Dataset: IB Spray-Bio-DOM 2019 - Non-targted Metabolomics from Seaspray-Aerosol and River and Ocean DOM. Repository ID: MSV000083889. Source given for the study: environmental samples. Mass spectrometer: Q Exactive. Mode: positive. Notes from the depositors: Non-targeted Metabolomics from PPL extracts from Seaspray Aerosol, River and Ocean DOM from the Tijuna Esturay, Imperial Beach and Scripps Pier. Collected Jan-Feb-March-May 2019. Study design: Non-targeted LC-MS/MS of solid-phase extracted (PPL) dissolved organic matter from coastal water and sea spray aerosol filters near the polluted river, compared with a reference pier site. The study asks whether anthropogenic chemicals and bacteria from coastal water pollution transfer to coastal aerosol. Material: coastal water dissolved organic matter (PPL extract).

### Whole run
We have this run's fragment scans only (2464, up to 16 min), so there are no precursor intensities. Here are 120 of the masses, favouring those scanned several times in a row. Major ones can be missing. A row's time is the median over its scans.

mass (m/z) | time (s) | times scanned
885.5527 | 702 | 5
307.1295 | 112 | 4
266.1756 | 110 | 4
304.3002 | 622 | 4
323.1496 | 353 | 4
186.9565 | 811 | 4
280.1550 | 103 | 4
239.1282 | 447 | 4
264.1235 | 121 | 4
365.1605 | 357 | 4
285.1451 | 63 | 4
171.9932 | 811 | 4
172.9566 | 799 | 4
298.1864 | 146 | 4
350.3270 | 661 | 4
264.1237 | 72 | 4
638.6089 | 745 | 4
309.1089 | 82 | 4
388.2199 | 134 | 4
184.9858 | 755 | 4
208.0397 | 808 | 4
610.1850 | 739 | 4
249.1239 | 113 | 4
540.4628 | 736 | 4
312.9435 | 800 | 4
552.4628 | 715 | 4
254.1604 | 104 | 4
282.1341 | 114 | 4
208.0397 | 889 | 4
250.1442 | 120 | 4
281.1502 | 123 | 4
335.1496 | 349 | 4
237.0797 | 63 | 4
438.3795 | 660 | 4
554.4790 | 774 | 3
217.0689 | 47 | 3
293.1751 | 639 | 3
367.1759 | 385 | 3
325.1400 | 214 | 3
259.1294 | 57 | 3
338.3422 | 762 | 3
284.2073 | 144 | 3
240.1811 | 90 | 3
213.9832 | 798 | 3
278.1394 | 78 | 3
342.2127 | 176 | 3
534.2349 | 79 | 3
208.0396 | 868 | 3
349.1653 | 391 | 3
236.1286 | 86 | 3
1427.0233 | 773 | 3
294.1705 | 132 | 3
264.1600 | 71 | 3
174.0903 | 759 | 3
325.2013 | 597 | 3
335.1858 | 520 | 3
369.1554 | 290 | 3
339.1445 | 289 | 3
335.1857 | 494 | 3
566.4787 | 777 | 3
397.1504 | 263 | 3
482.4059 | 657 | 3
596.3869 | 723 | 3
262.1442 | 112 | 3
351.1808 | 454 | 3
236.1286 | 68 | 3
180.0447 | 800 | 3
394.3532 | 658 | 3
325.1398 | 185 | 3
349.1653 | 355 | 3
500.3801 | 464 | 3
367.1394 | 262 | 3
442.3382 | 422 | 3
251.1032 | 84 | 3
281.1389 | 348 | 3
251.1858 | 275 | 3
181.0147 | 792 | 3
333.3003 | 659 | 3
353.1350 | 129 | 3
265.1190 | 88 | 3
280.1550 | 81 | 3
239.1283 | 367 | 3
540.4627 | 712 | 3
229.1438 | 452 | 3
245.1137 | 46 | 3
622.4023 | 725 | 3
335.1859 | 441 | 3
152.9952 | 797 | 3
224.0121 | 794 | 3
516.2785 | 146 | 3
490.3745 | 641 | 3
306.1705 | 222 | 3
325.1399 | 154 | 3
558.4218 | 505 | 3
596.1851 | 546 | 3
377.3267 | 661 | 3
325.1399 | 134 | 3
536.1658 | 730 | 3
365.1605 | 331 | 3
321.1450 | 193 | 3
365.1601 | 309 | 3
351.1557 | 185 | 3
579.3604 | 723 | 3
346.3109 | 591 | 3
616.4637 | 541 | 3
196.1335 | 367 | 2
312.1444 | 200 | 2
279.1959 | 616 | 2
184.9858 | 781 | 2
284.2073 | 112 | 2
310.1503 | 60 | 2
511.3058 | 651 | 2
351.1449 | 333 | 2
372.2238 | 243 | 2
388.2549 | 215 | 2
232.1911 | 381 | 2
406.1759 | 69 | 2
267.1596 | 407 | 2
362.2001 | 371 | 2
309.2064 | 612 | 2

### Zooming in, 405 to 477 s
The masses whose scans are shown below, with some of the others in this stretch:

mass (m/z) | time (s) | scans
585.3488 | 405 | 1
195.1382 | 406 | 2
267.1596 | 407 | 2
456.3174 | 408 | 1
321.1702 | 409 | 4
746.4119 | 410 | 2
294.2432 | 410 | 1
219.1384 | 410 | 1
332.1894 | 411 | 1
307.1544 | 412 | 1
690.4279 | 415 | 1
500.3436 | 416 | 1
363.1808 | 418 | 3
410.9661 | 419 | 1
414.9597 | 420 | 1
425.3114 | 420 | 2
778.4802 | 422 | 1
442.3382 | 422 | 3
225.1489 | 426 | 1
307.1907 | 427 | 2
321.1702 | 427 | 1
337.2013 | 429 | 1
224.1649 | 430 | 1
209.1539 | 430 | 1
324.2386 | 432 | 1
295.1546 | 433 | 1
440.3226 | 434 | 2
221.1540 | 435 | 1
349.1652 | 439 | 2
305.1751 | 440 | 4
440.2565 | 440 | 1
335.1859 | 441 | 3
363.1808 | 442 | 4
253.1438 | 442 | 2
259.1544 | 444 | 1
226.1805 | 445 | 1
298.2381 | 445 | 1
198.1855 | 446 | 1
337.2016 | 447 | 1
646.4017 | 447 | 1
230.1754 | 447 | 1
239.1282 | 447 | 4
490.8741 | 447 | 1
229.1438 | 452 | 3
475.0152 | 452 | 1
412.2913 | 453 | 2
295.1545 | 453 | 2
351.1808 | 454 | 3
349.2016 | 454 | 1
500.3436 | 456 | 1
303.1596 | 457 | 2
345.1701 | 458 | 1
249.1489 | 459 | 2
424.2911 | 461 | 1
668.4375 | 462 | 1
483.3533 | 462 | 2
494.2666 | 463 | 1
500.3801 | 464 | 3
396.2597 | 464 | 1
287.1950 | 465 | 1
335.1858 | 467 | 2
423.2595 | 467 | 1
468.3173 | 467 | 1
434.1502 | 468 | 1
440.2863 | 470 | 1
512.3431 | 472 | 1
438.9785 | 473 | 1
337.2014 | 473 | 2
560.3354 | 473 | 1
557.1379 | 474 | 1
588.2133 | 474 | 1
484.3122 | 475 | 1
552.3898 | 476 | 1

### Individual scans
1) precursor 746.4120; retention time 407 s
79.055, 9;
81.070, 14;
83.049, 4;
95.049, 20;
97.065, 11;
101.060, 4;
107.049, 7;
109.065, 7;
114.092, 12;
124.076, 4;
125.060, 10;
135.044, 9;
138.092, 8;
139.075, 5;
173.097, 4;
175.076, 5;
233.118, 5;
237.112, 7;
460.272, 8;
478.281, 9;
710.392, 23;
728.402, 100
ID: C40H60NO12+; most likely C40H59NO12 as [M+H]+. No structure assigned. (p = 0.77).
Assigned peaks: 79.055: C6H7+ | 81.070: C6H9+ | 83.049: C5H7O+ | 95.049: C6H7O+ | 97.065: C6H9O+ | 107.049: C7H7O+ | 109.065: C7H9O+ | 114.092: C6H12NO+ | 124.076: C7H10NO+ | 125.060: C7H9O2+ | 135.044: C8H7O2+ | 138.092: C8H12NO+ | 139.075: C8H11O2+ | 175.076: C11H11O2+ | 233.118: C14H17O3+ | 237.112: C13H17O4+ | 478.281: C26H40NO7+ | 710.392: C40H56NO10+ loss of 2 H2O | 728.402: C40H58NO11+ loss of H2O

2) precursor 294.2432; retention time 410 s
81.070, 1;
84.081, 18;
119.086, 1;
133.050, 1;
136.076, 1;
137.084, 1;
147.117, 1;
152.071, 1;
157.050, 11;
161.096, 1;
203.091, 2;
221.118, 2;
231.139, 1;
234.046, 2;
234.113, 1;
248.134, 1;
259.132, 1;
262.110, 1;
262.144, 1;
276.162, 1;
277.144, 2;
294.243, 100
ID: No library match. Formula: undetermined. By mass alone: 152.071 C8H10NO2+, 147.117 C11H15+, 119.086 C9H11+, 84.081 C5H10N+. Commonly read as 84.081 (lysine or pipecolate immonium), though other structures fit.

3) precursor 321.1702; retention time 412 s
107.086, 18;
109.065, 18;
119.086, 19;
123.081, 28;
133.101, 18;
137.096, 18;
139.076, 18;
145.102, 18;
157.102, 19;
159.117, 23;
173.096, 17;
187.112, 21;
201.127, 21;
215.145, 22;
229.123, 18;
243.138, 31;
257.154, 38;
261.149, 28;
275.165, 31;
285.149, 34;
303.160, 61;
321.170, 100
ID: C18H25O5+; most likely C18H24O5 as [M+H]+. No structure assigned. (p = 0.88).
Assigned peaks: 107.086: C8H11+ | 109.065: C7H9O+ | 119.086: C9H11+ | 123.081: C8H11O+ loss of C10H14O4 | 133.101: C10H13+ loss of C8H12O5 | 137.096: C9H13O+ loss of C9H12O4 | 139.076: C8H11O2+ loss of C10H14O3 | 145.102: C11H13+ loss of C7H12O5 | 157.102: C12H13+ loss of C6H12O5 | 159.117: C12H15+ loss of C6H10O5 | 173.096: C12H13O+ loss of C6H12O4 | 187.112: C13H15O+ loss of C5H10O4 | 201.127: C14H17O+ loss of C4H8O4 | 229.123: C15H17O2+ loss of C3H8O3 | 243.138: C16H19O2+ loss of C2H6O3 | 257.154: C17H21O2+ loss of CH2O2 + H2O | 261.149: C16H21O3+ loss of C2H4O2 | 275.165: C17H23O3+ loss of CH2O2 | 285.149: C18H21O3+ loss of 2 H2O | 303.160: C18H23O4+ loss of H2O | 321.170: C18H25O5+ precursor

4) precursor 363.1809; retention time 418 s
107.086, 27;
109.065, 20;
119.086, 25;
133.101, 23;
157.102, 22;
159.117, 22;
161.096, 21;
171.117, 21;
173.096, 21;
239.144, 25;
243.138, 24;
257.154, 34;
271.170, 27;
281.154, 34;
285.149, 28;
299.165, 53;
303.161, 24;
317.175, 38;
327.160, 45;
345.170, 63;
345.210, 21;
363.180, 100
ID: C20H27O6+; most likely C20H26O6 as [M+H]+. No structure assigned. (p = 0.92).
Assigned peaks: 107.086: C8H11+ | 109.065: C7H9O+ | 119.086: C9H11+ | 133.101: C10H13+ | 157.102: C12H13+ | 159.117: C12H15+ | 161.096: C11H13O+ | 171.117: C13H15+ loss of C7H12O6 | 173.096: C12H13O+ loss of C8H14O5 | 239.144: C17H19O+ loss of C3H8O5 | 243.138: C16H19O2+ loss of C4H8O4 | 257.154: C17H21O2+ loss of C3H6O4 | 271.170: C18H23O2+ loss of C2H4O4 | 281.154: C19H21O2+ | 285.149: C18H21O3+ loss of C2H6O3 | 299.165: C19H23O3+ loss of CH2O2 + H2O | 317.175: C19H25O4+ loss of CH2O2 | 327.160: C20H23O4+ loss of 2 H2O | 345.170: C20H25O5+ loss of H2O | 363.180: C20H27O6+ precursor

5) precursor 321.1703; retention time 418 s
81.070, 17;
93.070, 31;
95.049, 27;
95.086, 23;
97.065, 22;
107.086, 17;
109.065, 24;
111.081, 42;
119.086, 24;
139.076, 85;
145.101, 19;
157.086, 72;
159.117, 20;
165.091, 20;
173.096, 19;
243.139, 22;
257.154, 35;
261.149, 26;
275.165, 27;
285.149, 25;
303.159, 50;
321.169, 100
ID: The ion is C18H25O5+. (p = 1.00).
Assigned peaks: 81.070: C6H9+ | 93.070: C7H9+ | 95.049: C6H7O+ | 95.086: C7H11+ | 97.065: C6H9O+ | 107.086: C8H11+ | 109.065: C7H9O+ | 111.081: C7H11O+ | 119.086: C9H11+ | 139.076: C8H11O2+ loss of C10H14O3 | 145.101: C11H13+ loss of C7H12O5 | 157.086: C8H13O3+ loss of C10H12O2 | 159.117: C12H15+ loss of C6H10O5 | 165.091: C10H13O2+ loss of C8H12O3 | 173.096: C12H13O+ loss of C6H12O4 | 243.139: C16H19O2+ loss of C2H6O3 | 257.154: C17H21O2+ loss of CH2O2 + H2O | 261.149: C16H21O3+ loss of C2H4O2 | 275.165: C17H23O3+ loss of CH2O2 | 285.149: C18H21O3+ loss of 2 H2O | 303.159: C18H23O4+ loss of H2O | 321.169: C18H25O5+ precursor

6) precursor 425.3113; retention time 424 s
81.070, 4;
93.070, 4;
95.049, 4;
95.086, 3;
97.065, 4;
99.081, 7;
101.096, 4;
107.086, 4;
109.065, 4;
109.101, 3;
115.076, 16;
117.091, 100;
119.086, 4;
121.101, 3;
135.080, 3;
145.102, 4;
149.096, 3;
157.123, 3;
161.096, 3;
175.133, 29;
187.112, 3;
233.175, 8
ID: [M+H]+ of C21H44O8; probably PPG (7), CC(O)COC(C)COC(C)COC(C)COC(C)COC(C)COC(C)CO or a near isomer. (p = 0.81). Class: Organooxygen compounds.
Structure candidates for C21H44O8 [M+H]+, most likely first: 30% PPG (7), CC(O)COC(C)COC(C)COC(C)COC(C)COC(C)COC(C)CO | 5% CC(O)COCC(C)OCC(C)OCC(C)OCC(C)OCC(C)OCC(C)O | 4% OCCCOCCCOCCCOCCCOCCCOCCCOCCCO | 61% none of these
Assigned peaks: 81.070: C6H9+ | 93.070: C7H9+ | 95.049: C6H7O+ | 97.065: C6H9O+ | 99.081: C6H11O+ | 107.086: C8H11+ | 115.076: C6H11O2+ | 117.091: C6H13O2+ | 119.086: C9H11+ | 145.102: C11H13+ | 175.133: C9H19O3+ | 233.175: C12H25O4+ loss of C9H20O4

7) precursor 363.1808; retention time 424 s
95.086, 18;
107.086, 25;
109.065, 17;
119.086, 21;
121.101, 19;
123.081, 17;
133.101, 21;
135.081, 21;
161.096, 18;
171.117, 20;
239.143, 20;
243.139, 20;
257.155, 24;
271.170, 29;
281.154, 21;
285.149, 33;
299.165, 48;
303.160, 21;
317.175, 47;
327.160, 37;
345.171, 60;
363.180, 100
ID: C20H27O6+; most likely C20H26O6 as [M+H]+. No structure assigned. (p = 0.93).
Assigned peaks: 95.086: C7H11+ | 107.086: C8H11+ | 109.065: C7H9O+ | 119.086: C9H11+ | 121.101: C9H13+ | 123.081: C8H11O+ | 133.101: C10H13+ | 135.081: C9H11O+ | 161.096: C11H13O+ | 171.117: C13H15+ loss of C7H12O6 | 239.143: C17H19O+ loss of C3H8O5 | 243.139: C16H19O2+ loss of C4H8O4 | 257.155: C17H21O2+ loss of C3H6O4 | 271.170: C18H23O2+ loss of C2H4O4 | 281.154: C19H21O2+ | 285.149: C18H21O3+ loss of C2H6O3 | 299.165: C19H23O3+ loss of CH2O2 + H2O | 303.160: C18H23O4+ loss of C2H4O2 | 317.175: C19H25O4+ loss of CH2O2 | 327.160: C20H23O4+ loss of 2 H2O | 345.171: C20H25O5+ loss of H2O | 363.180: C20H27O6+ precursor

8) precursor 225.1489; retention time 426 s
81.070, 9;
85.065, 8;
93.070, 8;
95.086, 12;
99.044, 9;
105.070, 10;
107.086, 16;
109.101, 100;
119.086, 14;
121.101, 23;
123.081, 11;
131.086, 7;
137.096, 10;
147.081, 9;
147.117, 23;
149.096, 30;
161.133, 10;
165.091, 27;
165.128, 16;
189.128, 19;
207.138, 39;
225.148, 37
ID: C13H21O3+; most likely C13H20O3 as [M+H]+. No structure assigned. (p = 0.90).
Assigned peaks: 81.070: C6H9+ loss of C7H12O3 | 85.065: C5H9O+ loss of C8H12O2 | 93.070: C7H9+ loss of C6H12O3 | 95.086: C7H11+ loss of C6H10O3 | 99.044: C5H7O2+ loss of C8H14O | 105.070: C8H9+ loss of C5H12O3 | 107.086: C8H11+ loss of C5H10O3 | 109.101: C8H13+ loss of C5H8O3 | 119.086: C9H11+ loss of C4H10O3 | 121.101: C9H13+ loss of C4H8O3 | 123.081: C8H11O+ loss of C5H10O2 | 131.086: C10H11+ | 137.096: C9H13O+ loss of C4H8O2 | 147.081: C10H11O+ | 147.117: C11H15+ loss of C2H6O3 | 149.096: C10H13O+ loss of C3H8O2 | 161.133: C12H17+ loss of CH2O2 + H2O | 165.091: C10H13O2+ loss of C3H8O | 165.128: C11H17O+ loss of C2H4O2 | 189.128: C13H17O+ loss of 2 H2O | 207.138: C13H19O2+ loss of H2O | 225.148: C13H21O3+ precursor

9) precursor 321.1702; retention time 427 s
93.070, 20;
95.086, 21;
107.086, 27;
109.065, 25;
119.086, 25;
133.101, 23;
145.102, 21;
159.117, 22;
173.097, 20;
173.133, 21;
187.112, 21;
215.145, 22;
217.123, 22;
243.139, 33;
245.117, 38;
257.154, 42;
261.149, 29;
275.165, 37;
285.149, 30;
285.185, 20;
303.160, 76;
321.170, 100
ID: C18H25O5+; most likely C18H24O5 as [M+H]+. No structure assigned. (p = 0.89).
Assigned peaks: 93.070: C7H9+ | 95.086: C7H11+ | 107.086: C8H11+ | 109.065: C7H9O+ | 119.086: C9H11+ | 133.101: C10H13+ loss of C8H12O5 | 145.102: C11H13+ loss of C7H12O5 | 159.117: C12H15+ loss of C6H10O5 | 173.097: C12H13O+ loss of C6H12O4 | 173.133: C13H17+ loss of C5H8O5 | 187.112: C13H15O+ loss of C5H10O4 | 217.123: C14H17O2+ loss of C4H8O3 | 243.139: C16H19O2+ loss of C2H6O3 | 245.117: C15H17O3+ loss of C3H8O2 | 257.154: C17H21O2+ loss of CH2O2 + H2O | 261.149: C16H21O3+ loss of C2H4O2 | 275.165: C17H23O3+ loss of CH2O2 | 285.149: C18H21O3+ loss of 2 H2O | 303.160: C18H23O4+ loss of H2O | 321.170: C18H25O5+ precursor

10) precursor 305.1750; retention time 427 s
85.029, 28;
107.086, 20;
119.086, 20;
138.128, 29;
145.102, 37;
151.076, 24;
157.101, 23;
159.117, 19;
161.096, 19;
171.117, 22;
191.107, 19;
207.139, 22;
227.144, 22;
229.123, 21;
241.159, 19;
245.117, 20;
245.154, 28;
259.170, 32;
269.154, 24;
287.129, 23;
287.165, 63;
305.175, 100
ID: The ion is C18H25O4+. (p = 1.00).
Assigned peaks: 85.029: C4H5O2+ | 107.086: C8H11+ loss of C10H14O4 | 119.086: C9H11+ loss of C9H14O4 | 145.102: C11H13+ loss of C7H12O4 | 151.076: C9H11O2+ loss of C9H14O2 | 157.101: C12H13+ loss of C6H12O4 | 159.117: C12H15+ loss of C6H10O4 | 161.096: C11H13O+ loss of C7H12O3 | 171.117: C13H15+ loss of C5H10O4 | 191.107: C12H15O2+ loss of C6H10O2 | 207.139: C13H19O2+ loss of C5H6O2 | 227.144: C16H19O+ loss of C2H6O3 | 229.123: C15H17O2+ loss of C3H8O2 | 241.159: C17H21O+ loss of CH2O2 + H2O | 245.117: C15H17O3+ loss of C3H8O | 245.154: C16H21O2+ loss of C2H4O2 | 259.170: C17H23O2+ loss of CH2O2 | 269.154: C18H21O2+ loss of 2 H2O | 287.165: C18H23O3+ loss of H2O | 305.175: C18H25O4+ precursor

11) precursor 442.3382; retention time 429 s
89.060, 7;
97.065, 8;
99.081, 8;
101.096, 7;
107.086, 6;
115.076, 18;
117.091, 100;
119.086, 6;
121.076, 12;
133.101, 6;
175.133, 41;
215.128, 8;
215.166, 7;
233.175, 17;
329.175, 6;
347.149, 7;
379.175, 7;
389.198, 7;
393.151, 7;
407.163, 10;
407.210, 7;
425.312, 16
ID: Comes out with scan 6, and the two masses fit one molecule, C21H44O8, as [M+H]+ there and [M+NH4]+ here. That would make the ion C21H48NO8+.
Assigned peaks: 89.060: C4H9O2+ | 97.065: C6H9O+ | 99.081: C6H11O+ | 101.096: C6H13O+ | 107.086: C8H11+ | 115.076: C6H11O2+ | 117.091: C6H13O2+ | 119.086: C9H11+ | 133.101: C10H13+ | 175.133: C9H19O3+ | 215.128: C11H19O4+ | 233.175: C12H25O4+ | 425.312: C21H45O8+ loss of NH3

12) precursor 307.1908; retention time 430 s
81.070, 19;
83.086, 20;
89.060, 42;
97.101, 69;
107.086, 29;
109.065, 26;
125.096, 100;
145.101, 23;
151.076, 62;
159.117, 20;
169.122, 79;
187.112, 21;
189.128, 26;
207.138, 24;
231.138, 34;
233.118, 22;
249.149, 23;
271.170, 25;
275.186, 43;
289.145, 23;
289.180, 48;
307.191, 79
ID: The ion is C18H27O4+. (p = 0.99).
Assigned peaks: 81.070: C6H9+ | 83.086: C6H11+ | 97.101: C7H13+ | 107.086: C8H11+ | 109.065: C7H9O+ loss of C11H18O3 | 125.096: C8H13O+ loss of C10H14O3 | 145.101: C11H13+ loss of C7H14O4 | 151.076: C9H11O2+ loss of C9H16O2 | 159.117: C12H15+ loss of C6H12O4 | 169.122: C10H17O2+ loss of C8H10O2 | 187.112: C13H15O+ loss of C5H12O3 | 189.128: C13H17O+ loss of C5H10O3 | 207.138: C13H19O2+ loss of C5H8O2 | 231.138: C15H19O2+ loss of C3H8O2 | 233.118: C14H17O3+ loss of C4H10O | 249.149: C15H21O3+ loss of C3H6O | 271.170: C18H23O2+ loss of 2 H2O | 289.180: C18H25O3+ loss of H2O | 307.191: C18H27O4+ precursor

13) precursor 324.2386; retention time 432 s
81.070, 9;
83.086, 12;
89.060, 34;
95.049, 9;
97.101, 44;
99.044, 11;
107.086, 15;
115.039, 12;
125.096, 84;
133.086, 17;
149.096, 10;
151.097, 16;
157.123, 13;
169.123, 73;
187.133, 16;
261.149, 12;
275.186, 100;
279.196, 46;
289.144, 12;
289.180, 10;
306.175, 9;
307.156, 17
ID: C15H34NO6+; most likely C15H30O6 as [M+NH4]+. No structure assigned. (p = 0.97). Class: Fatty Acyls.
Assigned peaks: 81.070: C6H9+ | 83.086: C6H11+ | 89.060: C4H9O2+ | 95.049: C6H7O+ | 97.101: C7H13+ | 99.044: C5H7O2+ | 107.086: C8H11+ | 115.039: C5H7O3+ | 125.096: C8H13O+ | 133.086: C6H13O3+ loss of C9H21NO3 | 149.096: C10H13O+ | 151.097: C6H15O4+ loss of C9H19NO2 | 157.123: C9H17O2+ | 169.123: C10H17O2+ | 275.186: C14H27O5+

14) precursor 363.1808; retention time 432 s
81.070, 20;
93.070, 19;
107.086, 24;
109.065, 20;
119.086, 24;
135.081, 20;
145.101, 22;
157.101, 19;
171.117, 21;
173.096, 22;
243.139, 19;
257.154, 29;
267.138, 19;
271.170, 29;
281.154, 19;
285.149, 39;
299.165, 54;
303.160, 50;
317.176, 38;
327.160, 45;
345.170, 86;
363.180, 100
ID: C20H27O6+; most likely C20H26O6 as [M+H]+. No structure assigned. (p = 0.93).
Assigned peaks: 81.070: C6H9+ | 93.070: C7H9+ | 107.086: C8H11+ | 109.065: C7H9O+ | 119.086: C9H11+ | 135.081: C9H11O+ | 145.101: C11H13+ | 157.101: C12H13+ | 171.117: C13H15+ loss of C7H12O6 | 173.096: C12H13O+ loss of C8H14O5 | 243.139: C16H19O2+ loss of C4H8O4 | 257.154: C17H21O2+ loss of C3H6O4 | 267.138: C18H19O2+ | 271.170: C18H23O2+ loss of C2H4O4 | 281.154: C19H21O2+ | 285.149: C18H21O3+ loss of C2H6O3 | 299.165: C19H23O3+ loss of CH2O2 + H2O | 303.160: C18H23O4+ loss of C2H4O2 | 317.176: C19H25O4+ loss of CH2O2 | 327.160: C20H23O4+ loss of 2 H2O | 345.170: C20H25O5+ loss of H2O | 363.180: C20H27O6+ precursor

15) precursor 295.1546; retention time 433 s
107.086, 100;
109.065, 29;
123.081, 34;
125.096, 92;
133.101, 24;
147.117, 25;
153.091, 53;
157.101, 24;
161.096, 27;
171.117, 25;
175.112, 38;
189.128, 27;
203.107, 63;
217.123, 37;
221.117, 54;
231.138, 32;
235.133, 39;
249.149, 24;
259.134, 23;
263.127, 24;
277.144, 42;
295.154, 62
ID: The ion is C16H23O5+. (p = 1.00).
Assigned peaks: 107.086: C8H11+ loss of C8H12O5 | 109.065: C7H9O+ loss of C9H14O4 | 123.081: C8H11O+ loss of C8H12O4 | 125.096: C8H13O+ loss of C8H10O4 | 133.101: C10H13+ loss of C6H10O5 | 147.117: C11H15+ loss of C5H8O5 | 153.091: C9H13O2+ loss of C7H10O3 | 157.101: C12H13+ loss of C4H10O5 | 161.096: C11H13O+ loss of C5H10O4 | 171.117: C13H15+ loss of C3H8O5 | 175.112: C12H15O+ loss of C4H8O4 | 189.128: C13H17O+ loss of C3H6O4 | 203.107: C13H15O2+ loss of C3H8O3 | 217.123: C14H17O2+ loss of C2H6O3 | 221.117: C13H17O3+ loss of C3H6O2 | 231.138: C15H19O2+ loss of CH2O2 + H2O | 235.133: C14H19O3+ loss of C2H4O2 | 249.149: C15H21O3+ loss of CH2O2 | 259.134: C16H19O3+ loss of 2 H2O | 263.127: C15H19O4+ loss of CH4O | 277.144: C16H21O4+ loss of H2O | 295.154: C16H23O5+ precursor

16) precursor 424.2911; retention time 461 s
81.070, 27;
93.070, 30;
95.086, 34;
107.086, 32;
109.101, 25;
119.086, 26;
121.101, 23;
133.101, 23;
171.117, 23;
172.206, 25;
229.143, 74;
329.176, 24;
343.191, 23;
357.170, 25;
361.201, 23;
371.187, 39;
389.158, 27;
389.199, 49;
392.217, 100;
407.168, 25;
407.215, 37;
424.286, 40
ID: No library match. Formula: undetermined. By mass alone: 172.206 C11H26N+, 171.117 C13H15+, 133.101 C10H13+, 121.101 C9H13+, 119.086 C9H11+, 109.101 C8H13+, 107.086 C8H11+, 95.086 C7H11+, 93.070 C7H9+, 81.070 C6H9+.

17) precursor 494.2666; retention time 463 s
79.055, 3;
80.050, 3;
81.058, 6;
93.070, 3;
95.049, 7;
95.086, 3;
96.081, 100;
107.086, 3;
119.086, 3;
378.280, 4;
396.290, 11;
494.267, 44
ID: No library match. Candidate ion formulas, none certain: C26H41NO6P+ 0.73. Top candidate: [M+H]+ of C26H40NO6P. Assuming C26H41NO6P+: assigned product ions: 396.290 C26H38NO2+, 96.081 C6H10N+, 95.049 C6H7O+. Losses from the precursor: H3PO4 to 396.290.

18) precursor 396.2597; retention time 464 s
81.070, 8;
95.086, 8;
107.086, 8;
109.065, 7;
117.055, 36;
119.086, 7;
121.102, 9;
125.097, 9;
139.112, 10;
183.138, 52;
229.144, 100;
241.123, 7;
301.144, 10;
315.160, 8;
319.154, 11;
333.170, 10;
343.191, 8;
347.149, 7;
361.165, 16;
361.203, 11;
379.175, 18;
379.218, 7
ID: Ion formula probably C18H38NO8+. This ion alone may not settle the call. Some main peaks are unassigned, so the spectrum may be mixed.

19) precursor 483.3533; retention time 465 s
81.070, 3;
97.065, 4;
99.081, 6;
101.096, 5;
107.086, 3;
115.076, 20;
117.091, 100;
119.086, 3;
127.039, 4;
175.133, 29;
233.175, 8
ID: [M+H]+ of C24H50O9; probably PPG (8), CC(O)COC(C)COC(C)COC(C)COC(C)COC(C)COC(C)COC(C)CO or a near isomer. (p = 0.89).
Structure candidates for C24H50O9 [M+H]+, most likely first: 32% PPG (8), CC(O)COC(C)COC(C)COC(C)COC(C)COC(C)COC(C)COC(C)CO | 6% CC(O)COC(C)COC(C)COC(C)COCC(C)OCC(C)OCC(C)OCC(C)O | 62% none of these
Assigned peaks: 99.081: C6H11O+ | 101.096: C6H13O+ | 115.076: C6H11O2+ | 117.091: C6H13O2+ | 175.133: C9H19O3+ | 233.175: C12H25O4+

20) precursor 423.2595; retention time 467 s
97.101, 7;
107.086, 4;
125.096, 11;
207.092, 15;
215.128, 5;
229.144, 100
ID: Ion formula probably C20H39O9+. (p = 0.52).
Assigned peaks: 97.101: C7H13+ | 107.086: C8H11+ | 125.096: C8H13O+ | 215.128: C11H19O4+ | 229.144: C12H21O4+ loss of C8H18O5

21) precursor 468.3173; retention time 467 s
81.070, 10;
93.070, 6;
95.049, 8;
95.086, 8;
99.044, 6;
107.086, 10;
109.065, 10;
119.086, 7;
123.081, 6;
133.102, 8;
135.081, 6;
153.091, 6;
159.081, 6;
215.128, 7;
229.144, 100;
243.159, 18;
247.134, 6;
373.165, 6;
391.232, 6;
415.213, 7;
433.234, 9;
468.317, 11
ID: C22H46NO9+; most likely C22H42O9 as [M+NH4]+. No structure assigned. (p = 0.85).
Assigned peaks: 81.070: C6H9+ | 93.070: C7H9+ | 95.049: C6H7O+ | 95.086: C7H11+ | 99.044: C5H7O2+ | 107.086: C8H11+ | 109.065: C7H9O+ | 119.086: C9H11+ | 123.081: C8H11O+ | 133.102: C10H13+ | 135.081: C9H11O+ | 153.091: C9H13O2+ | 159.081: C11H11O+ | 215.128: C11H19O4+ | 229.144: C12H21O4+ | 243.159: C13H23O4+ | 247.134: C15H19O3+ | 468.317: C22H46NO9+ precursor

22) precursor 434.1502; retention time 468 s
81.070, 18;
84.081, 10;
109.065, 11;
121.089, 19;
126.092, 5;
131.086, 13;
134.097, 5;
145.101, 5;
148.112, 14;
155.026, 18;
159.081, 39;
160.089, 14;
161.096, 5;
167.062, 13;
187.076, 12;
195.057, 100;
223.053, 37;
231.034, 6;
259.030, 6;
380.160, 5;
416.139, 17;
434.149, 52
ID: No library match. Candidate ion formulas, none certain: C20H30Cl2NO5+ 0.14. Losses from the precursor: H2O to 416.139. By mass alone: 148.112 C10H14N+, 131.086 C10H11+, 109.065 C7H9O+, 84.081 C5H10N+, 81.070 C6H9+.

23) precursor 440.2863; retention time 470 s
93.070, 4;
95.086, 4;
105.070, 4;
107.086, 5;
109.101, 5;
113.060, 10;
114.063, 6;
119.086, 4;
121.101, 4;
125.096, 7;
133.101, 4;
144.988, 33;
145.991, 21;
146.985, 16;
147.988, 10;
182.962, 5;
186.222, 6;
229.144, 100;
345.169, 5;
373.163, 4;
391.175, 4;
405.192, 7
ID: C20H42NO9+; most likely C20H38O9 as [M+NH4]+. No structure assigned. This scan alone may not settle the call. (p = 0.85).
Assigned peaks: 95.086: C7H11+ | 105.070: C8H9+ | 107.086: C8H11+ | 109.101: C8H13+ | 113.060: C6H9O2+ | 121.101: C9H13+ | 125.096: C8H13O+ | 186.222: C12H28N+ | 229.144: C12H21O4+

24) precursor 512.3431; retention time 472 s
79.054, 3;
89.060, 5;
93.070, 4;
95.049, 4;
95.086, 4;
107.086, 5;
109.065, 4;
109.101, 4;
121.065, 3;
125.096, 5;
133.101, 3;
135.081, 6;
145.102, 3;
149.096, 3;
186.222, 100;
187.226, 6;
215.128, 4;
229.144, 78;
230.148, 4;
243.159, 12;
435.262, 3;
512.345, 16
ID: The ion is C24H50NO10+. This scan alone may not settle the call. (p = 0.94).
Assigned peaks: 89.060: C4H9O2+ | 93.070: C7H9+ | 107.086: C8H11+ | 109.101: C8H13+ | 125.096: C8H13O+ | 135.081: C9H11O+ | 186.222: C12H28N+ | 229.144: C12H21O4+ | 243.159: C13H23O4+ | 512.345: C24H50NO10+ precursor

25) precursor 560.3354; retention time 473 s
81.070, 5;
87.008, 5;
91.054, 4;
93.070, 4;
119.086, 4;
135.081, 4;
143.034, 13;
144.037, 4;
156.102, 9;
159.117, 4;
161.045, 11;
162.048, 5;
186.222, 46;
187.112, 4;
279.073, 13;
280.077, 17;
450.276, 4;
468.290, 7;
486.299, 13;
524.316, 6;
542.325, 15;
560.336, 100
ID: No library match. Formula: undetermined. Losses from the precursor: H2O to 542.325. By mass alone: 161.045 C6H9O5+, 159.117 C12H15+, 156.102 C8H14NO2+, 143.034 C6H7O4+, 135.081 C9H11O+, 119.086 C9H11+, 93.070 C7H9+, 91.054 C7H7+, 87.008 C3H3O3+, 81.070 C6H9+.

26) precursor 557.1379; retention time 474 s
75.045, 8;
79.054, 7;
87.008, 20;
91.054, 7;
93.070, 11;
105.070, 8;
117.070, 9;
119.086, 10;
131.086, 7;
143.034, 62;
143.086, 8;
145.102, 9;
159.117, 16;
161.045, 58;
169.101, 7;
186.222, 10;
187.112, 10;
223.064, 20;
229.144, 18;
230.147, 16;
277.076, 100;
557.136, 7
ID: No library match. Formula: undetermined. By mass alone: 169.101 C13H13+, 161.045 C6H9O5+, 159.117 C12H15+, 145.102 C11H13+, 143.086 C11H11+, 143.034 C6H7O4+, 131.086 C10H11+, 119.086 C9H11+, 117.070 C9H9+, 105.070 C8H9+, 93.070 C7H9+, 91.054 C7H7+, 87.008 C3H3O3+, 79.054 C6H7+, 75.045 C3H7O2+.

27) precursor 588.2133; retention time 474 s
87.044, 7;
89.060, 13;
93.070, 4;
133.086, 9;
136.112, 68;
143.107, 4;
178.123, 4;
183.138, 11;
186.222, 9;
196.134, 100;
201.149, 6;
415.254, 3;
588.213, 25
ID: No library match. Candidate ion formulas, none certain: C22H38NO17+ 0.66. Assuming C22H38NO17+: fragment formulas: 201.149 C11H21O3+, 196.134 C11H18NO2+, 186.222 C12H28N+, 183.138 C11H19O2+, 178.123 C11H16NO+, 136.112 C9H14N+, 133.086 C6H13O3+, 89.060 C4H9O2+, 87.044 C4H7O2+.

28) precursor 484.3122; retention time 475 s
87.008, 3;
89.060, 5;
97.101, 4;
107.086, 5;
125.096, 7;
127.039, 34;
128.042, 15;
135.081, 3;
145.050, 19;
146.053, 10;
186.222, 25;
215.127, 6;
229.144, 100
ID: Ion formula probably C22H46NO10+. (p = 0.83).
Assigned peaks: 89.060: C4H9O2+ | 97.101: C7H13+ | 107.086: C8H11+ | 125.096: C8H13O+ | 127.039: C6H7O3+ | 145.050: C6H9O4+ | 186.222: C12H28N+ | 229.144: C12H21O4+

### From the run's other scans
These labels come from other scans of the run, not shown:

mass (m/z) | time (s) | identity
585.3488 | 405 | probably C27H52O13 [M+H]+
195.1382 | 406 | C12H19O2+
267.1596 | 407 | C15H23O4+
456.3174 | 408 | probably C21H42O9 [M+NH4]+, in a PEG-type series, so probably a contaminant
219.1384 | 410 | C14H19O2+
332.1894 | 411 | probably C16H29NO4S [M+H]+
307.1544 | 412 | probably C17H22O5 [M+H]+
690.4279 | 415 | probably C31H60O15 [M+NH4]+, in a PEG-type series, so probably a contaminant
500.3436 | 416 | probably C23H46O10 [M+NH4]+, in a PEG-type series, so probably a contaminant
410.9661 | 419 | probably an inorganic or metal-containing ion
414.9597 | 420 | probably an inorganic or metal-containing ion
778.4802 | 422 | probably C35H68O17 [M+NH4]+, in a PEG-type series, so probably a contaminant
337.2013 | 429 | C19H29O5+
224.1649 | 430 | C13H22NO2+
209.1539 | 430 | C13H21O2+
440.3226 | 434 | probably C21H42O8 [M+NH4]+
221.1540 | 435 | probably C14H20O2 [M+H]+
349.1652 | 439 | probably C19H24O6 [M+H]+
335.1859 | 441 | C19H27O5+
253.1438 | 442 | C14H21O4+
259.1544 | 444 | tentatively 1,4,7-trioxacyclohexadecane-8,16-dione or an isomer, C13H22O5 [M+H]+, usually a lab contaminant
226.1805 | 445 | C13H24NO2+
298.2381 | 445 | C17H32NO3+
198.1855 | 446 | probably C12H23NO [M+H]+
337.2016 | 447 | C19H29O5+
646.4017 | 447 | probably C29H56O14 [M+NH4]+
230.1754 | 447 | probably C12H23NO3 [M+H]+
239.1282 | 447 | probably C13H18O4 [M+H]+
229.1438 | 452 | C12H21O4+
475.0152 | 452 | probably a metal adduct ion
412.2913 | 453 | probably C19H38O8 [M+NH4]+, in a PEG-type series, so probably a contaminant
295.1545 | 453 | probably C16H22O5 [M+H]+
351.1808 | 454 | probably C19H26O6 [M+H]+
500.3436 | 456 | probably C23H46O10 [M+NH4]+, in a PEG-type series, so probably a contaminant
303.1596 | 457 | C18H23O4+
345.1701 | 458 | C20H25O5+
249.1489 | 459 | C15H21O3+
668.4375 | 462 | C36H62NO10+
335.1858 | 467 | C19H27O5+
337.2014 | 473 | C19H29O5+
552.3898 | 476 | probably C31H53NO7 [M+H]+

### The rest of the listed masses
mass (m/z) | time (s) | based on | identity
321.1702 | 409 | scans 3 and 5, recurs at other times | probably C18H24O5 [M+H]+ (perhaps background, or a peak's tail)
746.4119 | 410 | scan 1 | probably C40H59NO12 [M+H]+
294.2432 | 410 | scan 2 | unlabelled
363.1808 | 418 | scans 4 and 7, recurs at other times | probably C20H26O6 [M+H]+ (perhaps background, or a peak's tail)
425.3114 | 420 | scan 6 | likely PPG (7) or an isomer, C21H44O8 [M+H]+, usually a lab contaminant
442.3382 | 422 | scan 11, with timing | probably [M+NH4]+ of the molecule that gives 425.3114 (likely PPG (7) or an isomer), usually a lab contaminant
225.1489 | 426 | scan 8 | probably C13H20O3 [M+H]+
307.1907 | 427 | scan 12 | C18H27O4+
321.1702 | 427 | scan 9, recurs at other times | probably C18H24O5 [M+H]+ (perhaps background, or a peak's tail)
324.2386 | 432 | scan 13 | probably C15H30O6 [M+NH4]+, in a PEG-type series, so probably a contaminant
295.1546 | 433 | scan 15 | C16H23O5+
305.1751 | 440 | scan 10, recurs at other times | C18H25O4+ (perhaps background, or a peak's tail)
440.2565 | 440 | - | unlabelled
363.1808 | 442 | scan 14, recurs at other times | probably C20H26O6 [M+H]+ (perhaps background, or a peak's tail)
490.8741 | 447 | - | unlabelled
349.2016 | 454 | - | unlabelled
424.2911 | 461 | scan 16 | unlabelled
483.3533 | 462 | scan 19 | likely PPG (8) or an isomer, C24H50O9 [M+H]+, usually a lab contaminant
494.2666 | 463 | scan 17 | unlabelled
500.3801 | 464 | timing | probably [M+NH4]+ of the molecule that gives 483.3533 (likely PPG (8) or an isomer), usually a lab contaminant
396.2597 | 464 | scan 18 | tentatively C18H38NO8+ (the spectrum may be mixed)
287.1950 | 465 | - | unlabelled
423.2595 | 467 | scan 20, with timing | probably [M+H]+ of the molecule that gives 440.2863 (C20H38O9)
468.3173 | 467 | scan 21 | probably C22H42O9 [M+NH4]+
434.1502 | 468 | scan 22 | unlabelled
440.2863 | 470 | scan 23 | probably C20H38O9 [M+NH4]+
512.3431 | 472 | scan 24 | probably C24H50NO10+
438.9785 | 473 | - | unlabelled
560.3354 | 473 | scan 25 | unlabelled
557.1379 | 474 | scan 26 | unlabelled
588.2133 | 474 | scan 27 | unlabelled
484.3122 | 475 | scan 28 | tentatively C22H46NO10+

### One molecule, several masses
- At 420 s, 2 masses probably come from one molecule, likely PPG (7) or an isomer (C21H44O8), usually a lab contaminant: 425.3114 [M+H]+ and 442.3382 [M+NH4]+.
- At 462 s, 2 masses probably come from one molecule, likely PPG (8) or an isomer (C24H50O9), usually a lab contaminant: 483.3533 [M+H]+ and 500.3801 [M+NH4]+.
- At 470 s, 2 masses probably come from one molecule, C20H38O9: 440.2863 [M+NH4]+ and 423.2595 [M+H]+.